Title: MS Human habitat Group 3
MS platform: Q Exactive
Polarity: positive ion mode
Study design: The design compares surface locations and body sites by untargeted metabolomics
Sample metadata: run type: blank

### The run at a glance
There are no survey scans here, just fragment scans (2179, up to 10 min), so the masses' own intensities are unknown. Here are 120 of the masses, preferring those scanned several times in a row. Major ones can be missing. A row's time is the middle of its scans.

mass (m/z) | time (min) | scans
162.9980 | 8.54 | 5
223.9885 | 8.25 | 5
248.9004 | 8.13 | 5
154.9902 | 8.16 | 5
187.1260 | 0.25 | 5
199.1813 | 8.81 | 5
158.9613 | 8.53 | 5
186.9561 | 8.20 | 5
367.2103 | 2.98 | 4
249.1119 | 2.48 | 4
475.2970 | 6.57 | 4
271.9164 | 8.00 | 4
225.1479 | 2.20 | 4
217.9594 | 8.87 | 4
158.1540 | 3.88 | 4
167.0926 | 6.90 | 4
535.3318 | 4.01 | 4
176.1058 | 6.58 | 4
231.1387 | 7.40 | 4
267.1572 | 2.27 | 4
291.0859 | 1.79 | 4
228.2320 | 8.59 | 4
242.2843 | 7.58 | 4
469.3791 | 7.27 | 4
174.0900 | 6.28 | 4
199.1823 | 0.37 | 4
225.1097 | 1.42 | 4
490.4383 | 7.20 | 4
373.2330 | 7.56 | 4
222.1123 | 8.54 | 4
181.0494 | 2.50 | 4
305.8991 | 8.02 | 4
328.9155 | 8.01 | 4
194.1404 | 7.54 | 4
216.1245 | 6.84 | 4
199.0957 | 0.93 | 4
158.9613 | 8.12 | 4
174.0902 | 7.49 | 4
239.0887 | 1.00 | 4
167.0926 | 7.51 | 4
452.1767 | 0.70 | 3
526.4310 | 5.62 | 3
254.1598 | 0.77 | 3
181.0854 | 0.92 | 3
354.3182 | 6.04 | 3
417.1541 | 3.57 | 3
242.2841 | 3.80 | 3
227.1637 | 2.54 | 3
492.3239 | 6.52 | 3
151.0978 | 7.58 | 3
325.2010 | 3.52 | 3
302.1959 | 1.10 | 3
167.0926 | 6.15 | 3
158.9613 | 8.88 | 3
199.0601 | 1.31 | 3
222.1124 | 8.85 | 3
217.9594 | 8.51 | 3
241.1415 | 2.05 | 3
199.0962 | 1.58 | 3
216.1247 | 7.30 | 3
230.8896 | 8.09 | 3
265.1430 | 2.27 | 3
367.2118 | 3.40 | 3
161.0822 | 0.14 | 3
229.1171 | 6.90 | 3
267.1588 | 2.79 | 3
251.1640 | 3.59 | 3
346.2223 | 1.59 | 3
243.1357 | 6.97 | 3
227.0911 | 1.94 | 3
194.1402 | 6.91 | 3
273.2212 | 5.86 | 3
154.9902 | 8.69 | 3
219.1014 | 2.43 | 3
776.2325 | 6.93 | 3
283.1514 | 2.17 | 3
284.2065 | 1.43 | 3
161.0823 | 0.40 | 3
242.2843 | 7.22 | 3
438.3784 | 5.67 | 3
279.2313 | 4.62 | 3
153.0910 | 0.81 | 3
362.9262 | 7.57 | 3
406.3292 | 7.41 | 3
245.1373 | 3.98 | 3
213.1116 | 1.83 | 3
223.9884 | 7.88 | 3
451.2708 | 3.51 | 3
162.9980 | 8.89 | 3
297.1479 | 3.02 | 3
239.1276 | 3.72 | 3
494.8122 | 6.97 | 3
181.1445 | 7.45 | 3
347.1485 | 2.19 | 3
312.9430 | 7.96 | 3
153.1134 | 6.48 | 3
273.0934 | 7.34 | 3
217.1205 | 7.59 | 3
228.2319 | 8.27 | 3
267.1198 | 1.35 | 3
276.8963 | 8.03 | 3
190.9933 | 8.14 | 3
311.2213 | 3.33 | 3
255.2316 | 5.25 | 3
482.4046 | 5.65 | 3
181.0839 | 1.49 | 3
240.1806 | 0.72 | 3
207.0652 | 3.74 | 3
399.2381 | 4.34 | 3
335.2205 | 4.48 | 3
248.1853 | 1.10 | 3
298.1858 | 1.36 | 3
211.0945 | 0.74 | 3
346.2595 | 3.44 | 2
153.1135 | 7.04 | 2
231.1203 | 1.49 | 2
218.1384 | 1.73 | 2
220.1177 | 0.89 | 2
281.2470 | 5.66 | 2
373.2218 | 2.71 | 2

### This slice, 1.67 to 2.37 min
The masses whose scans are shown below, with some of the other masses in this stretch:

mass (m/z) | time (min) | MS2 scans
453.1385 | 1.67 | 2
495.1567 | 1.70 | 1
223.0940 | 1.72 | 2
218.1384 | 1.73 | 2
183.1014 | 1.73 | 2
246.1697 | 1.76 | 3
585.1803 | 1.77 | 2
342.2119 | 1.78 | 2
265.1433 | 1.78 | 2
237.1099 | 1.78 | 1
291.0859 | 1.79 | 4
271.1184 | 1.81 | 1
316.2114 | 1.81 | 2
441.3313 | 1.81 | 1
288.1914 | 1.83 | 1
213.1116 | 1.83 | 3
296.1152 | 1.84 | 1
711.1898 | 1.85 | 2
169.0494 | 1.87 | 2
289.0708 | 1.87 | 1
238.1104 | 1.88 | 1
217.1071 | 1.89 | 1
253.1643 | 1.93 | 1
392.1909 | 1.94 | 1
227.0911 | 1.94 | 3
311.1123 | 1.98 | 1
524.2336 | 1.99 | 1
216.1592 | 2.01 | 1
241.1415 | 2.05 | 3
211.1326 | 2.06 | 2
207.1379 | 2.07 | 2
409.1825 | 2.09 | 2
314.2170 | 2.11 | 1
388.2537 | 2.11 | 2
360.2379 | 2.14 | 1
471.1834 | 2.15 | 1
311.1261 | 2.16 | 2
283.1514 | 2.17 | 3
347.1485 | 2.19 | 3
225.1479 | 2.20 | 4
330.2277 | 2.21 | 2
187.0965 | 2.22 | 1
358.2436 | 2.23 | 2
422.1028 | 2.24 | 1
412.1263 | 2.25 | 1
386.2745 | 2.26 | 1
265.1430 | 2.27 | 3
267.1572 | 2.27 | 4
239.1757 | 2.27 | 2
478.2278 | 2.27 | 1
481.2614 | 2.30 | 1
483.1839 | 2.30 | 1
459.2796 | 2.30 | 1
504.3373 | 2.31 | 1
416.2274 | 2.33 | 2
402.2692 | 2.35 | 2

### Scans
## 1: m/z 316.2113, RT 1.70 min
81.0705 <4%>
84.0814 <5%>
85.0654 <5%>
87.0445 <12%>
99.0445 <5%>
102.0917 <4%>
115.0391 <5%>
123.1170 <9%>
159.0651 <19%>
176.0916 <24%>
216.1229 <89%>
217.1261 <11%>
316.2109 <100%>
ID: Tentatively COC(=O)CCC(=O)OCCN1C(C)(C)CC(O)CC1(C)C (C16H29NO5, [M+H]+). Confidence 0.63.
Peak formulas, by exact mass:
81.0705 = C6H9+
84.0814 = C5H10N+
85.0654 = C5H9O+
87.0445 = C4H7O2+
99.0445 = C5H7O2+
102.0917 = C5H12NO+
115.0391 = C5H7O3+
123.1170 = C9H15+ loss of C7H15NO5
159.0651 = C7H11O4+ loss of C9H19NO
176.0916 = C7H14NO4+ loss of C9H16O
216.1229 = C10H18NO4+ loss of C6H12O
316.2109 = C16H30NO5+ (precursor)
Possible structures for C16H29NO5 [M+H]+ (probability):
COC(=O)CCC(=O)OCCN1C(C)(C)CC(O)CC1(C)C 0.63
C=C(CC(=O)OC)OOCCN1C(C)(C)CC(O)CC1(C)C 0.06
COC(=O)CCC(=O)OCCN1C(C)(C)CCC(O)C1(C)C 0.03
other 0.28

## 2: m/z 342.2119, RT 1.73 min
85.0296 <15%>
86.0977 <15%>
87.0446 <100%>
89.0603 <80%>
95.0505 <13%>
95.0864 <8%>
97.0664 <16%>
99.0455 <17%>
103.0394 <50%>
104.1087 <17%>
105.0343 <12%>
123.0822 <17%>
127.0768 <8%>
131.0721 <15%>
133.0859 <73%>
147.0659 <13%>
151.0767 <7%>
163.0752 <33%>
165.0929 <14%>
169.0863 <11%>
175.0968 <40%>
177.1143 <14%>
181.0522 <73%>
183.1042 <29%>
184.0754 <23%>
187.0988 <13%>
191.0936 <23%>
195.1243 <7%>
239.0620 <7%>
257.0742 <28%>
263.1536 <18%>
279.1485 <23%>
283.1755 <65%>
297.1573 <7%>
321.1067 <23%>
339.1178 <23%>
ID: Ion formula probably C14H32NO8+. Confidence 0.82.
Peak formulas, by exact mass:
87.0446 = C4H7O2+
89.0603 = C4H9O2+
95.0864 = C7H11+
103.0394 = C4H7O3+
105.0343 = C7H5O+
133.0859 = C6H13O3+
147.0659 = C6H11O4+
163.0752 = C10H11O2+
169.0863 = C9H13O3+
175.0968 = C8H15O4+
177.1143 = C11H15NO+•
183.1042 = C13H13N+•
187.0988 = C12H13NO+•
283.1755 = C12H27O7+ loss of C2H5NO

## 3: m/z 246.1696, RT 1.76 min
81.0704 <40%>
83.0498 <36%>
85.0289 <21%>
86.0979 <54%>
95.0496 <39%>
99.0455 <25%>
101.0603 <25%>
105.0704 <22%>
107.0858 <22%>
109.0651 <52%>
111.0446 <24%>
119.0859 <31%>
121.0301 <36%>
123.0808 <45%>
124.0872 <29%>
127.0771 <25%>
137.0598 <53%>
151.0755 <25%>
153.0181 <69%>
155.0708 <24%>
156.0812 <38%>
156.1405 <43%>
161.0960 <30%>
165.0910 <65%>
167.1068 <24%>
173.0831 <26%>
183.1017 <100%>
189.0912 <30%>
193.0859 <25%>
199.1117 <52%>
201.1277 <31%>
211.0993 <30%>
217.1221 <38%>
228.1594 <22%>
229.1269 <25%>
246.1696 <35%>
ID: Composition C12H24NO4+; not identified further.

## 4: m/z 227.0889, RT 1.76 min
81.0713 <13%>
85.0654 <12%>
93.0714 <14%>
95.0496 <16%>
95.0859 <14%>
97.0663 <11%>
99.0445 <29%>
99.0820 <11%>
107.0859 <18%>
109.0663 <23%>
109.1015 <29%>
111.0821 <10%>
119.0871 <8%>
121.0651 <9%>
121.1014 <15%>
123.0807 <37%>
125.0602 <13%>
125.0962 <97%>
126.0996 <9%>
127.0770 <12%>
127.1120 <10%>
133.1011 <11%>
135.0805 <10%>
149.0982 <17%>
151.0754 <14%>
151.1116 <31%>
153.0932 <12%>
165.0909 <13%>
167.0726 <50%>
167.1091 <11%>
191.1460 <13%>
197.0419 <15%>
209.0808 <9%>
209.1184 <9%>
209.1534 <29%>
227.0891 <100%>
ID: Ion C9H16NaO5+, likely [M+Na]+ of C9H16O5; structure open. This ion alone may not settle the call. Confidence 0.85.
Peak formulas, by exact mass:
85.0654 = C5H9O+ loss of C4H7NaO4
95.0496 = C6H7O+
95.0859 = C7H11+ loss of C2H5NaO5
99.0445 = C5H7O2+ loss of C4H9NaO3
107.0859 = C8H11+
109.1015 = C8H13+ loss of CH3NaO5
121.0651 = C8H9O+
125.0602 = C7H9O2+
135.0805 = C9H11O+
151.0754 = C9H11O2+
197.0419 = C7H10NaO5+ loss of C2H6
227.0891 = C9H16NaO5+ (precursor)

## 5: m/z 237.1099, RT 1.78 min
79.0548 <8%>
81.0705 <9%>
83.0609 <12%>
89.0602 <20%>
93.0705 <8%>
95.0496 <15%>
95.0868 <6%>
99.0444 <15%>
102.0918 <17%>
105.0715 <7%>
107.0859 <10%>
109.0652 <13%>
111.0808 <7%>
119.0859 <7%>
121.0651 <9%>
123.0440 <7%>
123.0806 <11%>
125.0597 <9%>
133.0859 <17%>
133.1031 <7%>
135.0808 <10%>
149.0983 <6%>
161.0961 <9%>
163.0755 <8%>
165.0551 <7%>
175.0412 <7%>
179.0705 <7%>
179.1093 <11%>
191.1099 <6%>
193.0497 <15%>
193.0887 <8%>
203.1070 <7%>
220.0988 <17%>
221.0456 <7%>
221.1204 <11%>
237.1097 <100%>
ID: Ion formula probably C11H18NaO4+. The call may need more than this one scan.

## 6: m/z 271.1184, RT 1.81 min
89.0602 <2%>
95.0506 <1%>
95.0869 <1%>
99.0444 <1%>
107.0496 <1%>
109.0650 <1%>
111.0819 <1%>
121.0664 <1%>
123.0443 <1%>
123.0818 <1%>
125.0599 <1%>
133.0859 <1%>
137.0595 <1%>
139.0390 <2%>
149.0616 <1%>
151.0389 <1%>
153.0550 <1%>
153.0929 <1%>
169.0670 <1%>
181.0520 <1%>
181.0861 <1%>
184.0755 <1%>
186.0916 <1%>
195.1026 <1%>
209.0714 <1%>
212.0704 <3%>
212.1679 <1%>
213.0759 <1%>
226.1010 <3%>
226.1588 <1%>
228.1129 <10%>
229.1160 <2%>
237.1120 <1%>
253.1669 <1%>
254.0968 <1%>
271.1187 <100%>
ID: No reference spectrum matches. Candidate ion formulas, none certain: C14H15N4O2+ 0.13. Neutral losses: HNCO to 228.1129, C6H10O4 to 125.0599. Low-mass fragments fit 153.0550 C8H9O3+, 139.0390 C7H7O3+, 133.0859 C6H13O3+, 125.0599 C7H9O2+, 123.0443 C7H7O2+, 109.0650 C7H9O+, 107.0496 C7H7O+, 99.0444 C5H7O2+, 89.0602 C4H9O2+. Possible markers: 89.0602 (polyethylene glycol unit).

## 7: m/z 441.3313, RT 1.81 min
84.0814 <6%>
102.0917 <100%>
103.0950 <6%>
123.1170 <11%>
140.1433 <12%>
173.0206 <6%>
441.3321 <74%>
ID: Ion C24H45N2O5+, likely [M+H]+ of C24H44N2O5; structure open. Confidence 0.89.
Peak formulas, by exact mass:
84.0814 = C5H10N+
102.0917 = C5H12NO+
123.1170 = C9H15+
140.1433 = C9H18N+
441.3321 = C24H45N2O5+ (precursor)
Possible structures for C24H44N2O5 [M+H]+ (probability):
CC1(C)CC(OC(=O)CCC(=O)OC2CC(C)(C)N(CCO)C(C)(C)C2)CC(C)(C)N1 (in silico) 0.16
other 0.84

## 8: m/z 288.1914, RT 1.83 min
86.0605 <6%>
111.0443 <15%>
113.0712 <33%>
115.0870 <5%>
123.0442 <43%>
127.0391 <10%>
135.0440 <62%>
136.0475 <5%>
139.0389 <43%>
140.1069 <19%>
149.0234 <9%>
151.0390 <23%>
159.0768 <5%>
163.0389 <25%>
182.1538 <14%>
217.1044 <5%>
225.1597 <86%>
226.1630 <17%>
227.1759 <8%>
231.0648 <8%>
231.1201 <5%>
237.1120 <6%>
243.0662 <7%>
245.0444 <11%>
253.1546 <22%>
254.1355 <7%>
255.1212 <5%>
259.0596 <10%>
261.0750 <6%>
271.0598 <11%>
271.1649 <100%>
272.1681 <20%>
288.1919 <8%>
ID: Ion C13H26N3O4+, likely [M+H]+ of C13H25N3O4; structure open. Confidence 0.87.
Peak formulas, by exact mass:
86.0605 = C4H8NO+
111.0443 = C6H7O2+ loss of C7H19N3O2
113.0712 = C5H9N2O+ loss of C8H17NO3
115.0870 = C5H11N2O+ loss of C8H15NO3
123.0442 = C7H7O2+
127.0391 = C6H7O3+ loss of C7H19N3O
135.0440 = C8H7O2+
139.0389 = C7H7O3+
140.1069 = C8H14NO+ loss of C5H12N2O3
149.0234 = C8H5O3+
151.0390 = C8H7O3+
159.0768 = C6H11N2O3+ loss of C7H15NO
182.1538 = C11H20NO+ loss of C2H6N2O3
225.1597 = C12H21N2O2+ loss of CH5NO2
227.1759 = C12H23N2O2+ loss of CH3NO2
253.1546 = C13H21N2O3+ loss of H2O + NH3
271.1649 = C13H23N2O4+ loss of NH3
288.1919 = C13H26N3O4+ (precursor)
Possible structures for C13H25N3O4 [M+H]+ (probability):
Citrulline-C7:0, CCCCCCC(=O)NC(CCCNC(N)=O)C(=O)O (in silico) 0.10
other 0.90

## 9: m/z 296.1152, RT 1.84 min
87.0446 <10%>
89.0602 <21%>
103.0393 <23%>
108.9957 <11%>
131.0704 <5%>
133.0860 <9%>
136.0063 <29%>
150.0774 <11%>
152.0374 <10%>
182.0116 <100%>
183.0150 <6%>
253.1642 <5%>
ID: Ion C11H22NO6S+, likely [M+H]+ of C11H21NO6S; structure open. Confidence 0.76.
Peak formulas, by exact mass:
87.0446 = C4H7O2+
89.0602 = C4H9O2+
103.0393 = C4H7O3+ loss of C7H15NO3S
108.9957 = C2H5O3S+ loss of C9H17NO3
131.0704 = C6H11O3+ loss of C5H11NO3S
133.0860 = C6H13O3+ loss of C5H9NO3S
136.0063 = C3H6NO3S+ loss of C8H16O3
152.0374 = C4H10NO3S+ loss of C7H12O3
182.0116 = C4H8NO5S+ loss of C7H14O
Possible structures for C11H21NO6S [M+H]+ (probability):
CCCCCC(=O)CC(NCCS(=O)(=O)O)C(=O)O (in silico) 0.15
other 0.85

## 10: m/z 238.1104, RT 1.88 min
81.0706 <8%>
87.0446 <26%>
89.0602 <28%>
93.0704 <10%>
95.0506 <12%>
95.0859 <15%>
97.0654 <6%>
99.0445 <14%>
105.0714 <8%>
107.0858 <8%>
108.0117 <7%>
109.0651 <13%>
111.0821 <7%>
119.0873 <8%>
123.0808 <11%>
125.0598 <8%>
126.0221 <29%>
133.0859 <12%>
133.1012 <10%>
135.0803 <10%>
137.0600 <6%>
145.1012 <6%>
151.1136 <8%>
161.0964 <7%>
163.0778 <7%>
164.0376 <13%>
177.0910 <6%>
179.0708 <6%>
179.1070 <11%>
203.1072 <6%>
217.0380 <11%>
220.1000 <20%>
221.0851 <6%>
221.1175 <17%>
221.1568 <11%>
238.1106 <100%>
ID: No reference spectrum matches. Candidate ion formulas, none certain: C9H20NO4S+ 0.58. The first would be C9H19NO4S as [M+H]+. Assuming C9H20NO4S+: assigned product ions: 221.0851 C9H17O4S+, 220.1000 C9H18NO3S+, 164.0376 C5H10NO3S+, 137.0600 C8H9O2+, 135.0803 C9H11O+, 133.0859 C6H13O3+, 126.0221 C2H8NO3S+, 125.0598 C7H9O2+, 109.0651 C7H9O+, 108.0117 C2H6NO2S+, 107.0858 C8H11+, 99.0445 C5H7O2+, 97.0654 C6H9O+, 95.0859 C7H11+, 93.0704 C7H9+, 89.0602 C4H9O2+, 87.0446 C4H7O2+, 81.0706 C6H9+. Neutral losses: NH3 to 221.0851, H2O to 220.1000, C2H5NO2 to 163.0778.

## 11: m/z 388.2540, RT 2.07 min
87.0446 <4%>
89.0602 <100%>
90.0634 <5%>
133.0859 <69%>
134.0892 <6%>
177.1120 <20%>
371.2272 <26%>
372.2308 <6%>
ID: C16H34O9, seen as [M+NH4]+; assigned to Octaethylene glycol, OCCOCCOCCOCCOCCOCCOCCOCCO. Confidence 0.90. Class: Organooxygen compounds.
Peak formulas, by exact mass:
87.0446 = C4H7O2+
89.0602 = C4H9O2+ (piece *CCOCCO)
133.0859 = C6H13O3+ (piece *CCOCCOCCO)
177.1120 = C8H17O4+ (piece *CCOCCOCCOCCO)
371.2272 = C16H35O9+ loss of NH3
Possible structures for C16H34O9 [M+NH4]+ (probability):
Octaethylene glycol, OCCOCCOCCOCCOCCOCCOCCOCCO 0.90
other 0.10

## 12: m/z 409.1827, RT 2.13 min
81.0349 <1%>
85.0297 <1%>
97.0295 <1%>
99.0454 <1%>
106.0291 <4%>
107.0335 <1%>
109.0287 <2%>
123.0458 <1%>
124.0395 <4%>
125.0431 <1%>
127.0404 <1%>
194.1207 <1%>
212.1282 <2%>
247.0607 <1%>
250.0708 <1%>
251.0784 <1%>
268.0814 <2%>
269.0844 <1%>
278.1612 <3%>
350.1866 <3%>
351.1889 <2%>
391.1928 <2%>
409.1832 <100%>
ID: Elutes with scan 11, and together they fit one molecule, C16H34O9, as [M+NH4]+ there and [M+K]+ here. The ion is then C16H34KO9+.

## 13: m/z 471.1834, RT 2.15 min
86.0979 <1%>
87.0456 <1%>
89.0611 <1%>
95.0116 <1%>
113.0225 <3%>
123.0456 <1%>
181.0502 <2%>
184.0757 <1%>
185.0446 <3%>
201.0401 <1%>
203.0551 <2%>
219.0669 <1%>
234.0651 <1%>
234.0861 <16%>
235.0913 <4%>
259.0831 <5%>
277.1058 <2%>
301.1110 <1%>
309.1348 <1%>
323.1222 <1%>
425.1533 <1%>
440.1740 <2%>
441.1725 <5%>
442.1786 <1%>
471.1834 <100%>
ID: Ion C20H32NaO11+, likely [M+Na]+ of C20H32O11; structure open. A better scan would help confirm this. Confidence 0.89.
Peak formulas, by exact mass:
113.0225 = C5H5O3+
181.0502 = C9H9O4+
185.0446 = C8H9O5+
201.0401 = C8H9O6+
203.0551 = C8H11O6+
234.0861 = C11H15NaO4+•
277.1058 = C13H18NaO5+ loss of C7H14O6
309.1348 = C16H21O6+
441.1725 = C19H30NaO10+ loss of CH2O
471.1834 = C20H32NaO11+ (precursor)

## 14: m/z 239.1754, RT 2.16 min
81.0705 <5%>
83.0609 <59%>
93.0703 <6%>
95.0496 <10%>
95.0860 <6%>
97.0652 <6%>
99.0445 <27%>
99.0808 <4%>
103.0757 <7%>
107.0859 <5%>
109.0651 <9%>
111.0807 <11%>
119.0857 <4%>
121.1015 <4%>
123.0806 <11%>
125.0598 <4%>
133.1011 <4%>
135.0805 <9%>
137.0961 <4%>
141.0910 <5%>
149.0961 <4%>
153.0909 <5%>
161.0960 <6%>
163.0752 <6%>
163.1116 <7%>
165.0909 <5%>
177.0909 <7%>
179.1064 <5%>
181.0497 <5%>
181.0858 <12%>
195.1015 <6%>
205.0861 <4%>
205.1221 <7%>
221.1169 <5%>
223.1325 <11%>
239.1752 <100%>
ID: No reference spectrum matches. Candidate ion formulas, none certain: C13H23N2O2+ 0.29. Low-mass fragments fit 149.0961 C10H13O+, 141.0910 C8H13O2+, 137.0961 C9H13O+, 135.0805 C9H11O+, 133.1011 C10H13+, 125.0598 C7H9O2+, 121.1015 C9H13+, 119.0857 C9H11+, 111.0807 C7H11O+, 109.0651 C7H9O+, 107.0859 C8H11+, 103.0757 C5H11O2+, 99.0808 C6H11O+, 99.0445 C5H7O2+, 97.0652 C6H9O+, 95.0860 C7H11+, 95.0496 C6H7O+, 93.0703 C7H9+, 83.0609 C4H7N2+, 81.0705 C6H9+.

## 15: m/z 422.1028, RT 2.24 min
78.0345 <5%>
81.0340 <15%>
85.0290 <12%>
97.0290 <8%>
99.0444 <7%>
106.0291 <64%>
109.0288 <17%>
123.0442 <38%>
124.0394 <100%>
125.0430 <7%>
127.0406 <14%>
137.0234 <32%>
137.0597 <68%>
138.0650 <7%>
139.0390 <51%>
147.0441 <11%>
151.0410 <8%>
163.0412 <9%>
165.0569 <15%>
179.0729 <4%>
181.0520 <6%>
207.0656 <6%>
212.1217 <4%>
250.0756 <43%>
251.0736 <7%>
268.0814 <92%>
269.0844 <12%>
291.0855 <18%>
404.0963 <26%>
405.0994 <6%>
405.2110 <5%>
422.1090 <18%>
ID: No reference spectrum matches. Candidate ion formulas, none certain: C18H20N3O7S+ 0.14. Low-mass fragments fit 139.0390 C7H7O3+, 124.0394 C6H6NO2+, 123.0442 C7H7O2+, 109.0288 C6H5O2+, 99.0444 C5H7O2+, 97.0290 C5H5O2+, 85.0290 C4H5O2+, 81.0340 C5H5O+, 78.0345 C5H4N+.

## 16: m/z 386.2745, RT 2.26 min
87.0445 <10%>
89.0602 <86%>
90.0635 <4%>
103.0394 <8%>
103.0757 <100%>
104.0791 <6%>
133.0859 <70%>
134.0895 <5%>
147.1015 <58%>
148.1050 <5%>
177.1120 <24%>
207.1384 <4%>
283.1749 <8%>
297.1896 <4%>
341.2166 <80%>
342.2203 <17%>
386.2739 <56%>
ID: Ion C17H40NO8+, likely [M+NH4]+ of C17H36O8; structure open. Confidence 0.81.
Peak formulas, by exact mass:
87.0445 = C4H7O2+
89.0602 = C4H9O2+
103.0394 = C4H7O3+
103.0757 = C5H11O2+
133.0859 = C6H13O3+
147.1015 = C7H15O3+
177.1120 = C8H17O4+
207.1384 = C13H19O2+
283.1749 = C12H27O7+ loss of C5H13NO
341.2166 = C15H33O8+ loss of C2H7N
386.2739 = C17H40NO8+ (precursor)

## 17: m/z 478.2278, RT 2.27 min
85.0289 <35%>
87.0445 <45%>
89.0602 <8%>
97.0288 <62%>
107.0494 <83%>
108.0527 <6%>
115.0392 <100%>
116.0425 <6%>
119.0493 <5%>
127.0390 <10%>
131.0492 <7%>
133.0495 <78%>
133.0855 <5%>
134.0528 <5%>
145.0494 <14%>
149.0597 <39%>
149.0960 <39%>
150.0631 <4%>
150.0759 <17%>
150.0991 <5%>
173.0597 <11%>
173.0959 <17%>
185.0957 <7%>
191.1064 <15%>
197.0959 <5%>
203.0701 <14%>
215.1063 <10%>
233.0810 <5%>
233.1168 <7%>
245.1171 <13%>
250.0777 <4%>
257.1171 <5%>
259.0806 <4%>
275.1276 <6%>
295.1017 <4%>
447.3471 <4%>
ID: Level 2: C21H32O11 | [M+NH4]+ | CC(CCc1ccc(O)cc1)OC1OC(COC2OCC(O)(CO)C2O)C(O)C(O)C1O No standard was run, so an isomer is possible.
Peak formulas, by exact mass:
85.0289 = C4H5O2+
87.0445 = C4H7O2+
97.0288 = C5H5O2+
107.0494 = C7H7O+
115.0392 = C5H7O3+
119.0493 = C8H7O+
127.0390 = C6H7O3+
131.0492 = C9H7O+
133.0495 = C5H9O4+
145.0494 = C6H9O4+
149.0597 = C9H9O2+
149.0960 = C10H13O+
150.0759 = C5H12NO4+
173.0597 = C11H9O2+
173.0959 = C12H13O+
185.0957 = C13H13O+
191.1064 = C12H15O2+
197.0959 = C14H13O+
203.0701 = C12H11O3+
215.1063 = C14H15O2+
233.0810 = C13H13O4+
233.1168 = C14H17O3+
245.1171 = C15H17O3+

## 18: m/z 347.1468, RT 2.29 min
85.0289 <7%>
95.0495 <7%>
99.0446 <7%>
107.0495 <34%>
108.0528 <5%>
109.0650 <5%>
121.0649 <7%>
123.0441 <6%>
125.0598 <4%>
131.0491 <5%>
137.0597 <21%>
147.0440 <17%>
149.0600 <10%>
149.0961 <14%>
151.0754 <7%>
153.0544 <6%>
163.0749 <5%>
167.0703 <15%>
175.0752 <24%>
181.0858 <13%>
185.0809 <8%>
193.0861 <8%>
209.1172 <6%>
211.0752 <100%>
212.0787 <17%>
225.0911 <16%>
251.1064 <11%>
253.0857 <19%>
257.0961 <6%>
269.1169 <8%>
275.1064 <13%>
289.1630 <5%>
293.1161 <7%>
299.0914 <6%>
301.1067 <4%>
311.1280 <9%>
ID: Ion C19H23O6+, likely [M+H]+ of C19H22O6; structure open. Confidence 0.89.
Peak formulas, by exact mass:
85.0289 = C4H5O2+
95.0495 = C6H7O+
99.0446 = C5H7O2+
107.0495 = C7H7O+
109.0650 = C7H9O+
121.0649 = C8H9O+
123.0441 = C7H7O2+
125.0598 = C7H9O2+
131.0491 = C9H7O+
137.0597 = C8H9O2+
147.0440 = C9H7O2+
149.0600 = C9H9O2+ loss of C10H14O4
149.0961 = C10H13O+ loss of C9H10O5
151.0754 = C9H11O2+ loss of C10H12O4
153.0544 = C8H9O3+ loss of C11H14O3
163.0749 = C10H11O2+ loss of C9H12O4
167.0703 = C9H11O3+ loss of C10H12O3
175.0752 = C11H11O2+ loss of C8H12O4
181.0858 = C10H13O3+ loss of C9H10O3
185.0809 = C9H13O4+ loss of C10H10O2
193.0861 = C11H13O3+ loss of C8H10O3
209.1172 = C12H17O3+ loss of C7H6O3
211.0752 = C14H11O2+ loss of C5H12O4
225.0911 = C15H13O2+ loss of C4H10O4
251.1064 = C17H15O2+
253.0857 = C16H13O3+
257.0961 = C19H13O+
269.1169 = C17H17O3+ loss of C2H6O3
275.1064 = C19H15O2+
299.0914 = C17H15O5+
301.1067 = C17H17O5+ loss of C2H6O
311.1280 = C19H19O4+ loss of 2 H2O

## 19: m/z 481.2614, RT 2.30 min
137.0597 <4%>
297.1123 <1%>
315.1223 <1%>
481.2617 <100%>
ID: [M+Na]+ of C20H42O11, probably decaethylene glycol, OCCOCCOCCOCCOCCOCCOCCOCCOCCOCCO. This ion alone may not settle the call. Confidence 0.85.
Peak formulas, by exact mass:
137.0597 = C8H9O2+
481.2617 = C20H42NaO11+ (precursor)

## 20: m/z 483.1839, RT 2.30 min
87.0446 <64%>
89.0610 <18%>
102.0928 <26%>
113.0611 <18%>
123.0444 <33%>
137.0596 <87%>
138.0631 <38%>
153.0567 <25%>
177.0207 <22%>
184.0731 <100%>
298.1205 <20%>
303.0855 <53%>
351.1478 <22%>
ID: Comes out with scan 17, and the two masses fit one molecule, C21H32O11, as [M+NH4]+ there and [M+Na]+ here. Going by this scan only: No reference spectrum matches. No confident formula. Low-mass fragments fit 123.0444 C7H7O2+, 87.0446 C4H7O2+.

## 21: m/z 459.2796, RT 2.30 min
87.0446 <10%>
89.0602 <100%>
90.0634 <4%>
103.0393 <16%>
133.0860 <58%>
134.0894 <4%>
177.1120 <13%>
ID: Elutes with scan 19, and the two masses fit one molecule, C20H42O11, as [M+Na]+ there and [M+H]+ here. C20H42O11, seen as [M+H]+; assigned to decaethylene glycol, OCCOCCOCCOCCOCCOCCOCCOCCOCCOCCO. Confidence 0.90.
Peak formulas, by exact mass:
87.0446 = C4H7O2+
89.0602 = C4H9O2+ (piece *CCOCCO)
103.0393 = C4H7O3+
133.0860 = C6H13O3+ (piece *CCOCCOCCO)
177.1120 = C8H17O4+ (piece *CCOCCOCCOCCO)
Possible structures for C20H42O11 [M+H]+ (probability):
decaethylene glycol, OCCOCCOCCOCCOCCOCCOCCOCCOCCOCCO 0.90
other 0.10

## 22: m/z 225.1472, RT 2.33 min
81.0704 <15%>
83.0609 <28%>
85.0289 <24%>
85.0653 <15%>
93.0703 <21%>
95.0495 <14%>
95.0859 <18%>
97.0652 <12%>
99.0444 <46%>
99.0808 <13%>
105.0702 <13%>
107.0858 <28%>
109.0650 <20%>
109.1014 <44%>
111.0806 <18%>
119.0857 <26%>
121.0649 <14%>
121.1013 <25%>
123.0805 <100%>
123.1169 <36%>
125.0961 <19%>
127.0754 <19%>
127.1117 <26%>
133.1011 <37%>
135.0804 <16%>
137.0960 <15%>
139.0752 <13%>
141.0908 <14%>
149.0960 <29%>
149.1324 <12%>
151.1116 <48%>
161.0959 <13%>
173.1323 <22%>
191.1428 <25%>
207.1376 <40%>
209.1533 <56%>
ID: Ion C13H21O3+, likely [M+H]+ of C13H20O3; structure open. Confidence 0.82.
Peak formulas, by exact mass:
81.0704 = C6H9+ loss of C7H12O3
85.0289 = C4H5O2+ loss of C9H16O
85.0653 = C5H9O+ loss of C8H12O2
93.0703 = C7H9+ loss of C6H12O3
95.0495 = C6H7O+ loss of C7H14O2
95.0859 = C7H11+ loss of C6H10O3
97.0652 = C6H9O+ loss of C7H12O2
99.0444 = C5H7O2+ loss of C8H14O
99.0808 = C6H11O+ loss of C7H10O2
105.0702 = C8H9+ loss of C5H12O3
107.0858 = C8H11+ loss of C5H10O3
109.0650 = C7H9O+ loss of C6H12O2
109.1014 = C8H13+ loss of C5H8O3
111.0806 = C7H11O+ loss of C6H10O2
119.0857 = C9H11+ loss of C4H10O3
121.0649 = C8H9O+ loss of C5H12O2
121.1013 = C9H13+ loss of C4H8O3
123.1169 = C9H15+ loss of C4H6O3
127.0754 = C7H11O2+ loss of C6H10O
127.1117 = C8H15O+ loss of C5H6O2
133.1011 = C10H13+ loss of C3H8O3
135.0804 = C9H11O+ loss of C4H10O2
137.0960 = C9H13O+ loss of C4H8O2
139.0752 = C8H11O2+ loss of C5H10O
141.0908 = C8H13O2+ loss of C5H8O
149.0960 = C10H13O+ loss of C3H8O2
149.1324 = C11H17+ loss of C2H4O3
151.1116 = C10H15O+ loss of C3H6O2
161.0959 = C11H13O+
207.1376 = C13H19O2+ loss of H2O

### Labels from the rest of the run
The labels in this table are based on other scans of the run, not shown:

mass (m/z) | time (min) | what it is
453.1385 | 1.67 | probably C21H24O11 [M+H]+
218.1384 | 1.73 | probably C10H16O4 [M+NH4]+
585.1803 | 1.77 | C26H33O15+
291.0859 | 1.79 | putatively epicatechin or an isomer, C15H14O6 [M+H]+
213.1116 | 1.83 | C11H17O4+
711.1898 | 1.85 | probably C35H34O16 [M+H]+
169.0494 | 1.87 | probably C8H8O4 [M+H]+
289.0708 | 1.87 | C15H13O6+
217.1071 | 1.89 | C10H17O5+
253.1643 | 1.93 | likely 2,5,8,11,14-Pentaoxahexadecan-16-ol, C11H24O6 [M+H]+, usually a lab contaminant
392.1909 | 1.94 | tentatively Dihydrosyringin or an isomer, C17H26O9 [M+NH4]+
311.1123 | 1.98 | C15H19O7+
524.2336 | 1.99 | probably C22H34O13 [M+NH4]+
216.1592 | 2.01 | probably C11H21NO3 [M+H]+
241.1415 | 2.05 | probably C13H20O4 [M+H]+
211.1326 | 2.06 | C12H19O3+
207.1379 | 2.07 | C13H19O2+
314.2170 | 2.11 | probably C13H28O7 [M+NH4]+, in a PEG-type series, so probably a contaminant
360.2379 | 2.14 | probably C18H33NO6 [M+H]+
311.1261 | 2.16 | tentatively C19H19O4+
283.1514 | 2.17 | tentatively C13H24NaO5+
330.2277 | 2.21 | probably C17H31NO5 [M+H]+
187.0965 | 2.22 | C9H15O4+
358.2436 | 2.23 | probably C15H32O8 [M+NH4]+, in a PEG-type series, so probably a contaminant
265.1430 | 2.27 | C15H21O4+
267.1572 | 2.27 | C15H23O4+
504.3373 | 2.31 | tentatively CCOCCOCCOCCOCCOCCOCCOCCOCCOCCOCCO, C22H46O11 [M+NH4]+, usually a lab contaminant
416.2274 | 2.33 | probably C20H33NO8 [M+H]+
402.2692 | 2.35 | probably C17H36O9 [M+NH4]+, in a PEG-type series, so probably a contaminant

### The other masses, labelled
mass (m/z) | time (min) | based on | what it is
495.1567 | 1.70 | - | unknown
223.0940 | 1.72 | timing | probably [M+Na]+ of the molecule that gives 218.1384 (C10H16O4)
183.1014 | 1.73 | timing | probably [M+H-H2O]+ of the molecule that gives 218.1384 (C10H16O4)
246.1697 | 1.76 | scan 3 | probably C12H24NO4+
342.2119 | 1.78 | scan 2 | tentatively C14H32NO8+
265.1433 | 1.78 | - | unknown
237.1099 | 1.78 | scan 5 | tentatively C11H18NaO4+
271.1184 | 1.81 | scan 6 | unknown
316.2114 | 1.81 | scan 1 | tentatively COC(=O)CCC(=O)OCCN1C(C)(C)CC(O)CC1(C)C, C16H29NO5 [M+H]+, usually a lab contaminant
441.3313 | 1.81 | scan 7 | probably C24H44N2O5 [M+H]+
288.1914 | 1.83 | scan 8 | probably C13H25N3O4 [M+H]+
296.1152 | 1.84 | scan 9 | probably C11H21NO6S [M+H]+
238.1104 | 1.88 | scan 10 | unknown
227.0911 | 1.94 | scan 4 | probably C9H16O5 [M+Na]+
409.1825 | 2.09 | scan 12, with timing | probably [M+K]+ of the molecule that gives 388.2537 (Octaethylene glycol), usually a lab contaminant
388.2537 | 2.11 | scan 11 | Octaethylene glycol, C16H34O9 [M+NH4]+, usually a lab contaminant
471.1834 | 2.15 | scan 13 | probably C20H32O11 [M+Na]+
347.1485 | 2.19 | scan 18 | probably C19H22O6 [M+H]+
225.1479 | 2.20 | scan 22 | probably C13H20O3 [M+H]+
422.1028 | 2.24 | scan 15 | unknown
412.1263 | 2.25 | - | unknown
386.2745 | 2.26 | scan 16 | probably C17H36O8 [M+NH4]+, in a PEG-type series, so probably a contaminant
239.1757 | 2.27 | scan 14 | unknown
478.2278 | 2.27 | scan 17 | putatively CC(CCc1ccc(O)cc1)OC1OC(COC2OCC(O)(CO)C2O)C(O)C(O)C1O or an isomer, C21H32O11 [M+NH4]+
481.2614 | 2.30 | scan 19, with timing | probably [M+Na]+ of the molecule that gives 459.2796 (decaethylene glycol), usually a lab contaminant
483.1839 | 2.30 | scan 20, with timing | probably [M+Na]+ of the molecule that gives 478.2278 (C21H32O11)
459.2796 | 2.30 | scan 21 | decaethylene glycol, C20H42O11 [M+H]+, usually a lab contaminant

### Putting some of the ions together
- At 1.73 min, 3 masses probably come from one molecule, C10H16O4: 218.1384 [M+NH4]+, 223.0940 [M+Na]+ and 183.1014 [M+H-H2O]+.
- At 2.11 min, 2 masses probably come from one molecule, Octaethylene glycol (C16H34O9), usually a lab contaminant: 388.2537 [M+NH4]+ and 409.1825 [M+K]+.
- At 2.27 min, 2 masses probably come from one molecule, putatively CC(CCc1ccc(O)cc1)OC1OC(COC2OCC(O)(CO)C2O)C(O)C(O)C1O or an isomer (C21H32O11): 478.2278 [M+NH4]+ and 483.1839 [M+Na]+.
- At 2.30 min, 2 masses probably come from one molecule, decaethylene glycol (C20H42O11), usually a lab contaminant: 459.2796 [M+H]+ and 481.2614 [M+Na]+.